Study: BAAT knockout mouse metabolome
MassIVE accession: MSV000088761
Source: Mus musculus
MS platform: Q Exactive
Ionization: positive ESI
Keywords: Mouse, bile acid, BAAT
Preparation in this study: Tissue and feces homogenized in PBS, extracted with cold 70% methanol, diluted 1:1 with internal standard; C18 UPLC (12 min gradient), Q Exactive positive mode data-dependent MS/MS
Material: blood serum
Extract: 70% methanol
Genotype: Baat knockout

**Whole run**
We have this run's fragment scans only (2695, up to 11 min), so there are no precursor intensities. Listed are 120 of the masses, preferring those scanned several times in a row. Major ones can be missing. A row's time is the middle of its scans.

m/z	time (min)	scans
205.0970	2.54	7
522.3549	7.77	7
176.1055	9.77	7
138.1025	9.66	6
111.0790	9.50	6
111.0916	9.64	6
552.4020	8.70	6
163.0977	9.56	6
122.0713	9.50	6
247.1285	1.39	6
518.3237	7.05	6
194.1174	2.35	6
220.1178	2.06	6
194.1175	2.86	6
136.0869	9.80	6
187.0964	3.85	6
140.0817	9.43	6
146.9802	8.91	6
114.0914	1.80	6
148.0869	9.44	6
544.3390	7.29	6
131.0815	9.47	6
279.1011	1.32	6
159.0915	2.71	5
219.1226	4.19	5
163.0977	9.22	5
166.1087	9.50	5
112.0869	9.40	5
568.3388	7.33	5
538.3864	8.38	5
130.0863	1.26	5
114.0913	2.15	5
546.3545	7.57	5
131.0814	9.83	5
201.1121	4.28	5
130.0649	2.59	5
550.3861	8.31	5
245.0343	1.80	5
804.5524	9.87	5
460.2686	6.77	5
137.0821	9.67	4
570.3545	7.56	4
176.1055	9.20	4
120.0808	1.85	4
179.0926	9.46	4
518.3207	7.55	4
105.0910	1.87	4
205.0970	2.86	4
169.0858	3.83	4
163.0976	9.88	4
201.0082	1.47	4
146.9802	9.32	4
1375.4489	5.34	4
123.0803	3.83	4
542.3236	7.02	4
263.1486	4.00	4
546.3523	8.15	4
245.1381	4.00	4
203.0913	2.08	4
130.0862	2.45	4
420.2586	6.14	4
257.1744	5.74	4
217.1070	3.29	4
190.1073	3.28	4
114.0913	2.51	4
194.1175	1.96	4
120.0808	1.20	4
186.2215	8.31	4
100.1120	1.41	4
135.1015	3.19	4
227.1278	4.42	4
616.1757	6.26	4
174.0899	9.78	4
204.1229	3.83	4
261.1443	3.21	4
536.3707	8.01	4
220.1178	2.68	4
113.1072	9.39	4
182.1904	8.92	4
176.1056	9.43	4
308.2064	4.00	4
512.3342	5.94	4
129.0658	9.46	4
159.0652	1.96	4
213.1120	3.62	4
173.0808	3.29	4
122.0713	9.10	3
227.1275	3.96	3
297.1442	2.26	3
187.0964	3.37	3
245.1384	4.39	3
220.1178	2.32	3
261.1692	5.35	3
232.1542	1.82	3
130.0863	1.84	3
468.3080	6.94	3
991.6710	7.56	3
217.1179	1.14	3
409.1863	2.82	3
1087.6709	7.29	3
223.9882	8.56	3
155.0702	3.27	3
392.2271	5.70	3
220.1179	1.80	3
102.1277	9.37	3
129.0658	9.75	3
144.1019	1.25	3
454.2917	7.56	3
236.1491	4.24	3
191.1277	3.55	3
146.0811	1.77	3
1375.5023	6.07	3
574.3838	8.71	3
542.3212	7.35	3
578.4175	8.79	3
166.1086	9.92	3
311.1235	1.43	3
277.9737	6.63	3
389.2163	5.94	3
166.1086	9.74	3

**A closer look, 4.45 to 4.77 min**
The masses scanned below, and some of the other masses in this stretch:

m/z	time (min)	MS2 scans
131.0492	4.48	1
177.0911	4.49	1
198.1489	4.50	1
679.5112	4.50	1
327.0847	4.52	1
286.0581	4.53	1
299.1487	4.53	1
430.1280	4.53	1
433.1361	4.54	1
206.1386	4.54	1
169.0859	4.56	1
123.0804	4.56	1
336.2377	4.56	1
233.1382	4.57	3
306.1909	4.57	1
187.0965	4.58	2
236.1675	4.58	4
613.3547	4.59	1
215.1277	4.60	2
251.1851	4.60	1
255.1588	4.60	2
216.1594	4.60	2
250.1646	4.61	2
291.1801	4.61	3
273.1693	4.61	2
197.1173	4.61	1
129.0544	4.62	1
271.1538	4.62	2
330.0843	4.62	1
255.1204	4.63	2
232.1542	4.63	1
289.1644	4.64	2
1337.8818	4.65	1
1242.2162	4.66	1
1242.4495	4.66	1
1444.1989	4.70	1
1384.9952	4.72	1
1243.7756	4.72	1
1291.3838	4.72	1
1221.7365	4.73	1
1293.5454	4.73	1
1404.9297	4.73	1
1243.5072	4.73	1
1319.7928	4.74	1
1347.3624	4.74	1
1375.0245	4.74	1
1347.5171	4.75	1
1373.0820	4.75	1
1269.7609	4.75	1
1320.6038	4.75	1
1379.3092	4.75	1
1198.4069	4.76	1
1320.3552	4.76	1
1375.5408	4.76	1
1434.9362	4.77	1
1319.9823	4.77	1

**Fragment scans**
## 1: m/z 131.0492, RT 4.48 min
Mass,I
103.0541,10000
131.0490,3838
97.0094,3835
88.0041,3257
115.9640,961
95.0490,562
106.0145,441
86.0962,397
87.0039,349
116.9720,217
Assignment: Tentatively Cinnamic acid, O=C(O)C=Cc1ccccc1 (C9H8O2, [M+H-H2O]+).
Candidates for C9H8O2 [M+H-H2O]+, with the chance of each:
  68% Cinnamic acid, O=C(O)C=Cc1ccccc1
  32% other
Peak assignments:
  131.0490 C9H7O+ precursor
  103.0541 C8H7+ (loss of CO)

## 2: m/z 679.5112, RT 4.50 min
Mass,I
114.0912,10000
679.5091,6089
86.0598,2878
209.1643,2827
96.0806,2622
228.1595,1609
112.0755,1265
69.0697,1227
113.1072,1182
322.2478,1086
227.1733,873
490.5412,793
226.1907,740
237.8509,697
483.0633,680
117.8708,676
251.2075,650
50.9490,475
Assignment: Likely O=C1CCCCCNC(=O)CCCCCNC(=O)CCCCCNC(=O)CCCCCNC(=O)CCCCCNC(=O)CCCCCN1 (C36H66N6O6, [M+H]+).
Candidates for C36H66N6O6 [M+H]+, with the chance of each:
  70% O=C1CCCCCNC(=O)CCCCCNC(=O)CCCCCNC(=O)CCCCCNC(=O)CCCCCNC(=O)CCCCCN1
  30% other
Peak assignments:
  679.5091 C36H67N6O6+ precursor
  322.2478 C18H32N3O2+
  251.2075 C10H27N4O3+
  228.1595 C12H22NO3+
  226.1907 C12H24N3O+
  209.1643 C12H21N2O+
  114.0912 C6H12NO+
  113.1072 C6H13N2+
  112.0755 C6H10NO+
  96.0806 C6H10N+
  86.0598 C4H8NO+
  69.0697 C5H9+

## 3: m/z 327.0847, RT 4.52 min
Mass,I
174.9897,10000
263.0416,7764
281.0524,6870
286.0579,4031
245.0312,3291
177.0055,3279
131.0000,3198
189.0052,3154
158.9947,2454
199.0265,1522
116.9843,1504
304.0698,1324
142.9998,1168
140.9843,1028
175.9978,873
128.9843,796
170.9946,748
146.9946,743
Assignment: Probably not a sample metabolite as such: nickel adduct ion, NiC13H21N2O4+.

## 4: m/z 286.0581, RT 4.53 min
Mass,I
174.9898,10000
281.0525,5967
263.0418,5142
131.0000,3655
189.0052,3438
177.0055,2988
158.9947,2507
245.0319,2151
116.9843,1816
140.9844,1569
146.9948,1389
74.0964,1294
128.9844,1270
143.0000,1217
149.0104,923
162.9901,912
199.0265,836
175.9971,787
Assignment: Probably not a sample metabolite as such: nickel adduct ion, NiC11H18NO4+.

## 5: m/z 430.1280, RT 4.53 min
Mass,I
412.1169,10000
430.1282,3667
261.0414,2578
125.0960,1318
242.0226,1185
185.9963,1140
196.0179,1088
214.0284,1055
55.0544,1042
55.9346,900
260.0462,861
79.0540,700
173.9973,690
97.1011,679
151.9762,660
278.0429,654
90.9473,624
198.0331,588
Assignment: Mass differences fit H2O to 412.1169. Tentative formulas, best first: C17H24N3O8S+ 0.52. If right, neutral C17H23N3O8S, [M+H]+. Under C17H24N3O8S+: assigned ions: 412.1169 C17H22N3O7S+, 278.0429 C8H12N3O6S+, 242.0226 C8H8N3O4S+, 196.0179 C7H6N3O2S+, 185.9963 C5H4N3O3S+, 173.9973 C4H4N3O3S+, 125.0960 C8H13O+, 97.1011 C7H13+, 79.0540 C6H7+, 55.0544 C4H7+. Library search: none.

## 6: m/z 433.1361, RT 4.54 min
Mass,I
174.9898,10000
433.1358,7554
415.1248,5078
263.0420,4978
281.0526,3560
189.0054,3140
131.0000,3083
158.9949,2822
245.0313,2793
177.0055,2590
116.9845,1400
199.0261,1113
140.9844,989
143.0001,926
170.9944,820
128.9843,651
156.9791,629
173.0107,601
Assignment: Tentative composition C22H22N2NaO6+. This ion alone may not settle the call.
Peak assignments:
  433.1358 C22H22N2NaO6+ precursor
  415.1248 C22H20N2NaO5+ (loss of H2O)
  281.0526 C13H10N2NaO4+
  263.0420 C13H8N2NaO3+

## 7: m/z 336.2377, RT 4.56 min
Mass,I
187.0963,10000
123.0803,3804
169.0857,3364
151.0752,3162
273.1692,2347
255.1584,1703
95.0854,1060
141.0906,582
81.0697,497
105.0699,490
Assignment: Likely formula C16H30O6 ([M+NH4]+, ion C16H34NO6+).
Peak assignments:
  273.1692 C14H25O5+
  255.1584 C14H23O4+
  169.0857 C9H13O3+
  151.0752 C9H11O2+
  141.0906 C8H13O2+
  123.0803 C8H11O+
  105.0699 C8H9+
  95.0854 C7H11+
  81.0697 C6H9+

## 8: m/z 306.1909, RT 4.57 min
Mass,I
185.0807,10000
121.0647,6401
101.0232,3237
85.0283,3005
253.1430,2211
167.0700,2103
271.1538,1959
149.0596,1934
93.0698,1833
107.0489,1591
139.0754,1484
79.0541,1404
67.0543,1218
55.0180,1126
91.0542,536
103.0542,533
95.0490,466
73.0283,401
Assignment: Likely formula C14H24O6 ([M+NH4]+, ion C14H28NO6+).
Peak assignments:
  271.1538 C14H23O5+ (loss of H2O + NH3)
  253.1430 C14H21O4+ (loss of 2 H2O + NH3)
  167.0700 C9H11O3+
  149.0596 C9H9O2+
  139.0754 C8H11O2+
  121.0647 C8H9O+
  107.0489 C7H7O+
  103.0542 C8H7+
  101.0232 C4H5O3+
  95.0490 C6H7O+
  93.0698 C7H9+
  91.0542 C7H7+
  85.0283 C4H5O2+
  79.0541 C6H7+
  73.0283 C3H5O2+
  67.0543 C5H7+
  55.0180 C3H3O+

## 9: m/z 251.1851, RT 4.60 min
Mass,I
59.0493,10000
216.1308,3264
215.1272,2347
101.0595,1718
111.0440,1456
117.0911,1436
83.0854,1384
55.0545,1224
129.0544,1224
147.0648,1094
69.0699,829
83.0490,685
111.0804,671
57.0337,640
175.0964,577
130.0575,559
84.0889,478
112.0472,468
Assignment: Tentatively Tetrapropylene glycol, CC(O)COC(C)COC(C)COC(C)CO (C12H26O5, [M+H]+). Class: Organooxygen compounds.
Candidates for C12H26O5 [M+H]+, with the chance of each:
  58% Tetrapropylene glycol, CC(O)COC(C)COC(C)COC(C)CO
  7% 3-[3-[3-(3-hydroxypropoxy)propoxy]propoxy]propan-1-ol, OCCCOCCCOCCCOCCCO
  6% CC(O)COCC(C)OC(C)COCC(C)O
  29% other
Peak assignments:
  129.0544 C6H9O3+
  117.0911 C6H13O2+
  111.0804 C7H11O+
  111.0440 C6H7O2+
  101.0595 C5H9O2+
  83.0854 C6H11+
  83.0490 C5H7O+
  69.0699 C5H9+
  59.0493 C3H7O+
  57.0337 C3H5O+
  55.0545 C4H7+

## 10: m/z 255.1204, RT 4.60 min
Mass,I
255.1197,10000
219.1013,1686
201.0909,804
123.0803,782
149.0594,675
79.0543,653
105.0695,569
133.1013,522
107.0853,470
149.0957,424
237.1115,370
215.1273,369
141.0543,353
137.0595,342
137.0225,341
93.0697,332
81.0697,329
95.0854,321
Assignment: The ion is C11H20NaO5+. This ion alone may not settle the call.
Peak assignments:
  255.1197 C11H20NaO5+ precursor
  215.1273 C11H19O4+ (loss of HNaO)
  149.0957 C10H13O+
  149.0594 C9H9O2+
  141.0543 C7H9O3+
  137.0595 C8H9O2+
  133.1013 C10H13+
  123.0803 C8H11O+
  107.0853 C8H11+
  105.0695 C8H9+
  95.0854 C7H11+
  93.0697 C7H9+
  81.0697 C6H9+
  79.0543 C6H7+

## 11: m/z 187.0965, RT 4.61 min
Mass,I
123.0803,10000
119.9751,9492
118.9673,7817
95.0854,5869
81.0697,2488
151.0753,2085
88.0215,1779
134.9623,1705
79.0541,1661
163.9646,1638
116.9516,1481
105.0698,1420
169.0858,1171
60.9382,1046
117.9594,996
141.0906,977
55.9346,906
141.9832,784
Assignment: Likely formula C9H14O4 ([M+H]+, ion C9H15O4+). Much of the strong signal is not assigned to this ion.

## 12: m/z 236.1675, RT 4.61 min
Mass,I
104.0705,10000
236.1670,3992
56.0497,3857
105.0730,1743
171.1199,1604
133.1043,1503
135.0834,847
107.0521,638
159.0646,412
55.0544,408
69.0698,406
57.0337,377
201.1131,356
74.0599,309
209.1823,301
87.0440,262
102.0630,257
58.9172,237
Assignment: Tentative formulas, best first: C11H26NO2S+ 0.81. If right, neutral C11H25NO2S, [M+H]+. Under C11H26NO2S+: fragments: 171.1199 C10H19S+, 135.0834 C6H15OS+, 133.1043 C7H17S+, 107.0521 C4H11OS+, 104.0705 C4H10NO2+, 69.0698 C5H9+, 56.0497 C3H6N+, 55.0544 C4H7+. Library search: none.

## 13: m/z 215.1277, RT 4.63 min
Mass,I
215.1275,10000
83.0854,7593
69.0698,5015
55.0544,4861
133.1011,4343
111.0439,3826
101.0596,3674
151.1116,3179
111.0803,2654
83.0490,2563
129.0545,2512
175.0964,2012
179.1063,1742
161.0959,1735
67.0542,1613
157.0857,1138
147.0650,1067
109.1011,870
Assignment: Tentative composition C11H19O4+.
Peak assignments:
  215.1275 C11H19O4+ precursor
  179.1063 C11H15O2+ (loss of 2 H2O)
  175.0964 C8H15O4+ (loss of C3H4)
  161.0959 C11H13O+ (loss of 3 H2O)
  157.0857 C8H13O3+ (loss of C3H6O)
  151.1116 C10H15O+ (loss of CH2O2 + H2O)
  147.0650 C6H11O4+ (loss of C5H8)
  133.1011 C10H13+
  129.0545 C6H9O3+ (loss of C5H10O)
  111.0803 C7H11O+
  111.0439 C6H7O2+
  109.1011 C8H13+
  101.0596 C5H9O2+
  83.0854 C6H11+
  83.0490 C5H7O+
  69.0698 C5H9+
  67.0542 C5H7+
  55.0544 C4H7+

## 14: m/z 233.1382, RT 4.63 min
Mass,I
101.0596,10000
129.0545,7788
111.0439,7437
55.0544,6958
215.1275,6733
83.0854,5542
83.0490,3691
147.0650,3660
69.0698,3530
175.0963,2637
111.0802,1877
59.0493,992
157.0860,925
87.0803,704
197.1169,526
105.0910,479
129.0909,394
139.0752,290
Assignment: Likely formula C11H20O5 ([M+H]+, ion C11H21O5+). Class: Hydroxy acids and derivatives.
Candidates for C11H20O5 [M+H]+, with the chance of each:
  50% neopentyl glycol adipate, CC(C)(CO)COC(=O)CCCCC(=O)O
  4% 6-(3-hydroxypentoxy)-6-oxohexanoic acid, CCC(O)CCOC(=O)CCCCC(=O)O
  46% other
Peak assignments:
  215.1275 C11H19O4+ (loss of H2O)
  197.1169 C11H17O3+ (loss of 2 H2O)
  175.0963 C8H15O4+ (loss of C3H6O)
  157.0860 C8H13O3+ (loss of C3H8O2)
  147.0650 C6H11O4+ (loss of C5H10O)
  129.0545 C6H9O3+
  111.0802 C7H11O+
  111.0439 C6H7O2+
  105.0910 C5H13O2+
  101.0596 C5H9O2+
  87.0803 C5H11O+
  83.0854 C6H11+
  83.0490 C5H7O+
  69.0698 C5H9+
  59.0493 C3H7O+
  55.0544 C4H7+

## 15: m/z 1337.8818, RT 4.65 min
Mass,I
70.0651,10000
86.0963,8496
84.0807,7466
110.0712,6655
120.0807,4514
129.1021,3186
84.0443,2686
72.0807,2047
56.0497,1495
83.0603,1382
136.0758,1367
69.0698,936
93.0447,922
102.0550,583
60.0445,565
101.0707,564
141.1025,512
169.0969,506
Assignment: By mass alone: 169.0969 C8H13N2O2+, 141.1025 C7H13N2O+, 136.0758 C8H10NO+, 129.1021 C6H13N2O+, 120.0807 C8H10N+, 110.0712 C5H8N3+, 102.0550 C4H8NO2+, 101.0707 C4H9N2O+, 93.0447 C5H5N2+, 86.0963 C5H12N+, 84.0807 C5H10N+, 84.0443 C4H6NO+, 83.0603 C4H7N2+, 72.0807 C4H10N+, 70.0651 C4H8N+, 69.0698 C5H9+, 60.0445 C2H6NO+, 56.0497 C3H6N+. Commonly read as 120.0807 (phenylalanine immonium), 110.0712 (histidine immonium), 86.0963 (leucine or isoleucine immonium), though other structures fit. No confident formula. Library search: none.

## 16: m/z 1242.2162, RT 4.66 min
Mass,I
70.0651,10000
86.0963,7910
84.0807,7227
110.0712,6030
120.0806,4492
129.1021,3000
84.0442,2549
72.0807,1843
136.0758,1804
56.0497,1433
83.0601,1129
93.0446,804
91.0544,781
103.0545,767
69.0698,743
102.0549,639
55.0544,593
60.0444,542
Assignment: By mass alone: 136.0758 C8H10NO+, 129.1021 C6H13N2O+, 120.0806 C8H10N+, 110.0712 C5H8N3+, 103.0545 C8H7+, 102.0549 C4H8NO2+, 93.0446 C5H5N2+, 91.0544 C7H7+, 86.0963 C5H12N+, 84.0807 C5H10N+, 84.0442 C4H6NO+, 83.0601 C4H7N2+, 72.0807 C4H10N+, 70.0651 C4H8N+, 69.0698 C5H9+, 60.0444 C2H6NO+, 56.0497 C3H6N+, 55.0544 C4H7+. Commonly read as 136.0758 (tyrosine immonium), 120.0806 (phenylalanine immonium), 110.0712 (histidine immonium), though other structures fit. No confident formula. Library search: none.

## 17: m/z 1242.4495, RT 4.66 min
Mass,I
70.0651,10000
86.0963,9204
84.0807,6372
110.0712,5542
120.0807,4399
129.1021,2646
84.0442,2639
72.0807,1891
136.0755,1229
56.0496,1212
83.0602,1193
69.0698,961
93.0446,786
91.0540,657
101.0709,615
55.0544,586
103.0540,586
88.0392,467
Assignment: By mass alone: 136.0755 C8H10NO+, 129.1021 C6H13N2O+, 120.0807 C8H10N+, 110.0712 C5H8N3+, 103.0540 C8H7+, 101.0709 C4H9N2O+, 93.0446 C5H5N2+, 91.0540 C7H7+, 86.0963 C5H12N+, 84.0807 C5H10N+, 84.0442 C4H6NO+, 83.0602 C4H7N2+, 72.0807 C4H10N+, 70.0651 C4H8N+, 69.0698 C5H9+, 56.0496 C3H6N+, 55.0544 C4H7+. Commonly read as 120.0807 (phenylalanine immonium), 110.0712 (histidine immonium), 86.0963 (leucine or isoleucine immonium), though other structures fit. No confident formula. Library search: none.

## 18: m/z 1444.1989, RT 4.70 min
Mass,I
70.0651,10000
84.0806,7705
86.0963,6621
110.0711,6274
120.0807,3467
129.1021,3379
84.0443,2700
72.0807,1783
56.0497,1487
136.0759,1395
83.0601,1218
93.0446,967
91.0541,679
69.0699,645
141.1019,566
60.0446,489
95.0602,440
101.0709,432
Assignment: By mass alone: 141.1019 C7H13N2O+, 136.0759 C8H10NO+, 129.1021 C6H13N2O+, 120.0807 C8H10N+, 110.0711 C5H8N3+, 93.0446 C5H5N2+, 91.0541 C7H7+, 86.0963 C5H12N+, 84.0806 C5H10N+, 84.0443 C4H6NO+, 83.0601 C4H7N2+, 72.0807 C4H10N+, 70.0651 C4H8N+, 69.0699 C5H9+, 56.0497 C3H6N+. Commonly read as 120.0807 (phenylalanine immonium), 110.0711 (histidine immonium), 86.0963 (leucine or isoleucine immonium), though other structures fit. No confident formula. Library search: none.

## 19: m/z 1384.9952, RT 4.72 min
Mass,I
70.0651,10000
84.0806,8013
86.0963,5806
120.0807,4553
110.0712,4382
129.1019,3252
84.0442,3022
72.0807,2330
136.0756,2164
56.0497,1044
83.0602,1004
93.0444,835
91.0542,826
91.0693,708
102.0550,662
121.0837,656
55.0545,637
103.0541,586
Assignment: By mass alone: 136.0756 C8H10NO+, 129.1019 C6H13N2O+, 120.0807 C8H10N+, 110.0712 C5H8N3+, 103.0541 C8H7+, 102.0550 C4H8NO2+, 93.0444 C5H5N2+, 91.0542 C7H7+, 86.0963 C5H12N+, 84.0806 C5H10N+, 84.0442 C4H6NO+, 83.0602 C4H7N2+, 72.0807 C4H10N+, 70.0651 C4H8N+, 56.0497 C3H6N+, 55.0545 C4H7+. Commonly read as 136.0756 (tyrosine immonium), 120.0807 (phenylalanine immonium), 110.0712 (histidine immonium), though other structures fit. No confident formula. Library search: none.

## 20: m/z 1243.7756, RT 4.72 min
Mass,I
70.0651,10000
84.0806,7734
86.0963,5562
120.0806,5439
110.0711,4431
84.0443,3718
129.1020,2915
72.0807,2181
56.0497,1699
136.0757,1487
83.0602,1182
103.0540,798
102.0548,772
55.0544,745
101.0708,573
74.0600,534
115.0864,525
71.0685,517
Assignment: By mass alone: 136.0757 C8H10NO+, 129.1020 C6H13N2O+, 120.0806 C8H10N+, 115.0864 C5H11N2O+, 110.0711 C5H8N3+, 103.0540 C8H7+, 102.0548 C4H8NO2+, 101.0708 C4H9N2O+, 86.0963 C5H12N+, 84.0806 C5H10N+, 84.0443 C4H6NO+, 83.0602 C4H7N2+, 74.0600 C3H8NO+, 72.0807 C4H10N+, 70.0651 C4H8N+, 56.0497 C3H6N+, 55.0544 C4H7+. Commonly read as 120.0806 (phenylalanine immonium), 110.0711 (histidine immonium), 86.0963 (leucine or isoleucine immonium), though other structures fit. No confident formula. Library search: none.

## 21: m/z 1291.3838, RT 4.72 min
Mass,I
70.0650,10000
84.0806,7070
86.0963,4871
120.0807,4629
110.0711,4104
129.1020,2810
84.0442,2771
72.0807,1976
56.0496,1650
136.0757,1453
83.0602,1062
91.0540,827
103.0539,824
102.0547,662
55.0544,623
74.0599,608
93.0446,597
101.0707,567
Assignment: By mass alone: 136.0757 C8H10NO+, 129.1020 C6H13N2O+, 120.0807 C8H10N+, 110.0711 C5H8N3+, 103.0539 C8H7+, 102.0547 C4H8NO2+, 101.0707 C4H9N2O+, 93.0446 C5H5N2+, 91.0540 C7H7+, 86.0963 C5H12N+, 84.0806 C5H10N+, 84.0442 C4H6NO+, 83.0602 C4H7N2+, 74.0599 C3H8NO+, 72.0807 C4H10N+, 70.0650 C4H8N+, 56.0496 C3H6N+, 55.0544 C4H7+. Commonly read as 120.0807 (phenylalanine immonium), 110.0711 (histidine immonium), 86.0963 (leucine or isoleucine immonium), though other structures fit. No confident formula. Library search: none.

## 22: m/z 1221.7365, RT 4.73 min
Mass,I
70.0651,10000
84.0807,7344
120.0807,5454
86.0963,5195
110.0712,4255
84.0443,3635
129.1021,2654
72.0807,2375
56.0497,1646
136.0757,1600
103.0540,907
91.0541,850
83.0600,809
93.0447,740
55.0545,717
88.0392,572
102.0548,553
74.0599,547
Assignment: By mass alone: 136.0757 C8H10NO+, 129.1021 C6H13N2O+, 120.0807 C8H10N+, 110.0712 C5H8N3+, 103.0540 C8H7+, 102.0548 C4H8NO2+, 93.0447 C5H5N2+, 91.0541 C7H7+, 88.0392 C3H6NO2+, 86.0963 C5H12N+, 84.0807 C5H10N+, 84.0443 C4H6NO+, 83.0600 C4H7N2+, 74.0599 C3H8NO+, 72.0807 C4H10N+, 70.0651 C4H8N+, 56.0497 C3H6N+, 55.0545 C4H7+. Commonly read as 136.0757 (tyrosine immonium), 120.0807 (phenylalanine immonium), 110.0712 (histidine immonium), though other structures fit. No confident formula. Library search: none.

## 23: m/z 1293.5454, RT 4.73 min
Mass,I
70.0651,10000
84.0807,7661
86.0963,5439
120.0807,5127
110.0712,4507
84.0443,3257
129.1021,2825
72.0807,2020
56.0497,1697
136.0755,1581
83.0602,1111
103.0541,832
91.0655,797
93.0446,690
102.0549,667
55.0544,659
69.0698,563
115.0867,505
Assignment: By mass alone: 136.0755 C8H10NO+, 129.1021 C6H13N2O+, 120.0807 C8H10N+, 115.0867 C5H11N2O+, 110.0712 C5H8N3+, 103.0541 C8H7+, 102.0549 C4H8NO2+, 93.0446 C5H5N2+, 86.0963 C5H12N+, 84.0807 C5H10N+, 84.0443 C4H6NO+, 83.0602 C4H7N2+, 72.0807 C4H10N+, 70.0651 C4H8N+, 69.0698 C5H9+, 56.0497 C3H6N+, 55.0544 C4H7+. Commonly read as 136.0755 (tyrosine immonium), 120.0807 (phenylalanine immonium), 110.0712 (histidine immonium), though other structures fit. No confident formula. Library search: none.

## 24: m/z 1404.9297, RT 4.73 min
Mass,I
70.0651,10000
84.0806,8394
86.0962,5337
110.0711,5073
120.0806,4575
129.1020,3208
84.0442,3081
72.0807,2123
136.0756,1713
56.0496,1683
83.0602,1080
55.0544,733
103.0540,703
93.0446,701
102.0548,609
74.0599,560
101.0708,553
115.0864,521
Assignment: By mass alone: 136.0756 C8H10NO+, 129.1020 C6H13N2O+, 120.0806 C8H10N+, 115.0864 C5H11N2O+, 110.0711 C5H8N3+, 103.0540 C8H7+, 102.0548 C4H8NO2+, 101.0708 C4H9N2O+, 93.0446 C5H5N2+, 86.0962 C5H12N+, 84.0806 C5H10N+, 84.0442 C4H6NO+, 83.0602 C4H7N2+, 74.0599 C3H8NO+, 72.0807 C4H10N+, 70.0651 C4H8N+, 56.0496 C3H6N+, 55.0544 C4H7+. Commonly read as 136.0756 (tyrosine immonium), 120.0806 (phenylalanine immonium), 110.0711 (histidine immonium), though other structures fit. No confident formula. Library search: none.

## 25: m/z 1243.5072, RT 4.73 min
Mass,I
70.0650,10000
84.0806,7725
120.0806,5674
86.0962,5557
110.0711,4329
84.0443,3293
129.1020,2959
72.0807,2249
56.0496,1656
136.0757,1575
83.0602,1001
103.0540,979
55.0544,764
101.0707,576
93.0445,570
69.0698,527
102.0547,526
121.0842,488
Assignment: By mass alone: 136.0757 C8H10NO+, 129.1020 C6H13N2O+, 120.0806 C8H10N+, 110.0711 C5H8N3+, 103.0540 C8H7+, 102.0547 C4H8NO2+, 101.0707 C4H9N2O+, 93.0445 C5H5N2+, 86.0962 C5H12N+, 84.0806 C5H10N+, 84.0443 C4H6NO+, 83.0602 C4H7N2+, 72.0807 C4H10N+, 70.0650 C4H8N+, 69.0698 C5H9+, 56.0496 C3H6N+, 55.0544 C4H7+. Commonly read as 136.0757 (tyrosine immonium), 120.0806 (phenylalanine immonium), 110.0711 (histidine immonium), though other structures fit. No confident formula. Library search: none.

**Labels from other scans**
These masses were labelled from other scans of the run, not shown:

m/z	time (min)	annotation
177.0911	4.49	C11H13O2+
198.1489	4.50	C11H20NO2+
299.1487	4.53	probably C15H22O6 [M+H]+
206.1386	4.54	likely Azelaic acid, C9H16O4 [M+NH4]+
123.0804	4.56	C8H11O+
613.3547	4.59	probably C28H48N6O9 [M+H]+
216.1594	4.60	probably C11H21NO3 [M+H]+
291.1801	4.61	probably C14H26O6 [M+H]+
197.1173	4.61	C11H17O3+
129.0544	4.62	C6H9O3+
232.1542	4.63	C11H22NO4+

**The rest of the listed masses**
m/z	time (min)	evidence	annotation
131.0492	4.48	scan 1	tentatively Cinnamic acid, C9H8O2 [M+H-H2O]+
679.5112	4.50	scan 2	likely O=C1CCCCCNC(=O)CCCCCNC(=O)CCCCCNC(=O)CCCCCNC(=O)CCCCCNC(=O)CCCCCN1, C36H66N6O6 [M+H]+, usually a lab contaminant
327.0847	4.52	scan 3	probably a nickel adduct ion
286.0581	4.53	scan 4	probably a nickel adduct ion
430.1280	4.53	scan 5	unlabelled
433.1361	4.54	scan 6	tentatively C22H22N2NaO6+
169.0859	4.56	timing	probably [M+H-H2O]+ of the molecule that gives 187.0965 (C9H14O4)
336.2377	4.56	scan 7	probably C16H30O6 [M+NH4]+
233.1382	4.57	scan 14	probably C11H20O5 [M+H]+
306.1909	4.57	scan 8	probably C14H24O6 [M+NH4]+
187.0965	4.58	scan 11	probably C9H14O4 [M+H]+ (the spectrum may be mixed)
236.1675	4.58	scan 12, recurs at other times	unlabelled (perhaps background, or a peak's tail)
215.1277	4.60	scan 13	tentatively C11H19O4+
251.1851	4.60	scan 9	tentatively Tetrapropylene glycol, C12H26O5 [M+H]+, usually a lab contaminant
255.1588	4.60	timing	probably [M+H-2H2O]+ of the molecule that gives 291.1801 (C14H26O6)
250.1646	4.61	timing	probably [M+NH4]+ of the molecule that gives 233.1382 (C11H20O5)
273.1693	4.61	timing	probably [M+H-H2O]+ of the molecule that gives 291.1801 (C14H26O6)
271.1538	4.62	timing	probably [M+H-H2O]+ of the molecule that gives 306.1909 (C14H24O6)
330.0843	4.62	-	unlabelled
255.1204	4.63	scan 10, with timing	probably [M+Na]+ of the molecule that gives 233.1382 (C11H20O5)
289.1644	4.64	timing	probably [M+H]+ of the molecule that gives 306.1909 (C14H24O6)
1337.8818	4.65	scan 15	unlabelled
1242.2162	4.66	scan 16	unlabelled
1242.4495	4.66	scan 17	unlabelled
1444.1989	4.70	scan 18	unlabelled
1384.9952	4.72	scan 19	unlabelled
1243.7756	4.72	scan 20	unlabelled
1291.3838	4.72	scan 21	unlabelled
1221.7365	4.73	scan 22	unlabelled
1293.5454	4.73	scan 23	unlabelled
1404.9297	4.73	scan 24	unlabelled
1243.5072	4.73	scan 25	unlabelled
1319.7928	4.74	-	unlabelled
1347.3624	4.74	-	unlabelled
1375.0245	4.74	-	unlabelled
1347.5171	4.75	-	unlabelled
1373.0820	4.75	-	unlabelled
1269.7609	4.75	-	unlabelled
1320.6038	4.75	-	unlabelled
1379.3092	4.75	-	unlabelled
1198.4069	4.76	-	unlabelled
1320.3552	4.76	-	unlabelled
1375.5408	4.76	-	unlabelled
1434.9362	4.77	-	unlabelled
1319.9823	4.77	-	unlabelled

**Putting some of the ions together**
- At 4.57 min, 3 masses probably come from one molecule, C11H20O5: 233.1382 [M+H]+, 255.1204 [M+Na]+ and 250.1646 [M+NH4]+.
- At 4.57 min, 3 masses probably come from one molecule, C14H24O6: 306.1909 [M+NH4]+, 289.1644 [M+H]+ and 271.1538 [M+H-H2O]+.
- At 4.58 min, 2 masses probably come from one molecule, C9H14O4: 187.0965 [M+H]+ and 169.0859 [M+H-H2O]+.
- At 4.61 min, 3 masses probably come from one molecule, C14H26O6: 291.1801 [M+H]+, 273.1693 [M+H-H2O]+ and 255.1588 [M+H-2H2O]+.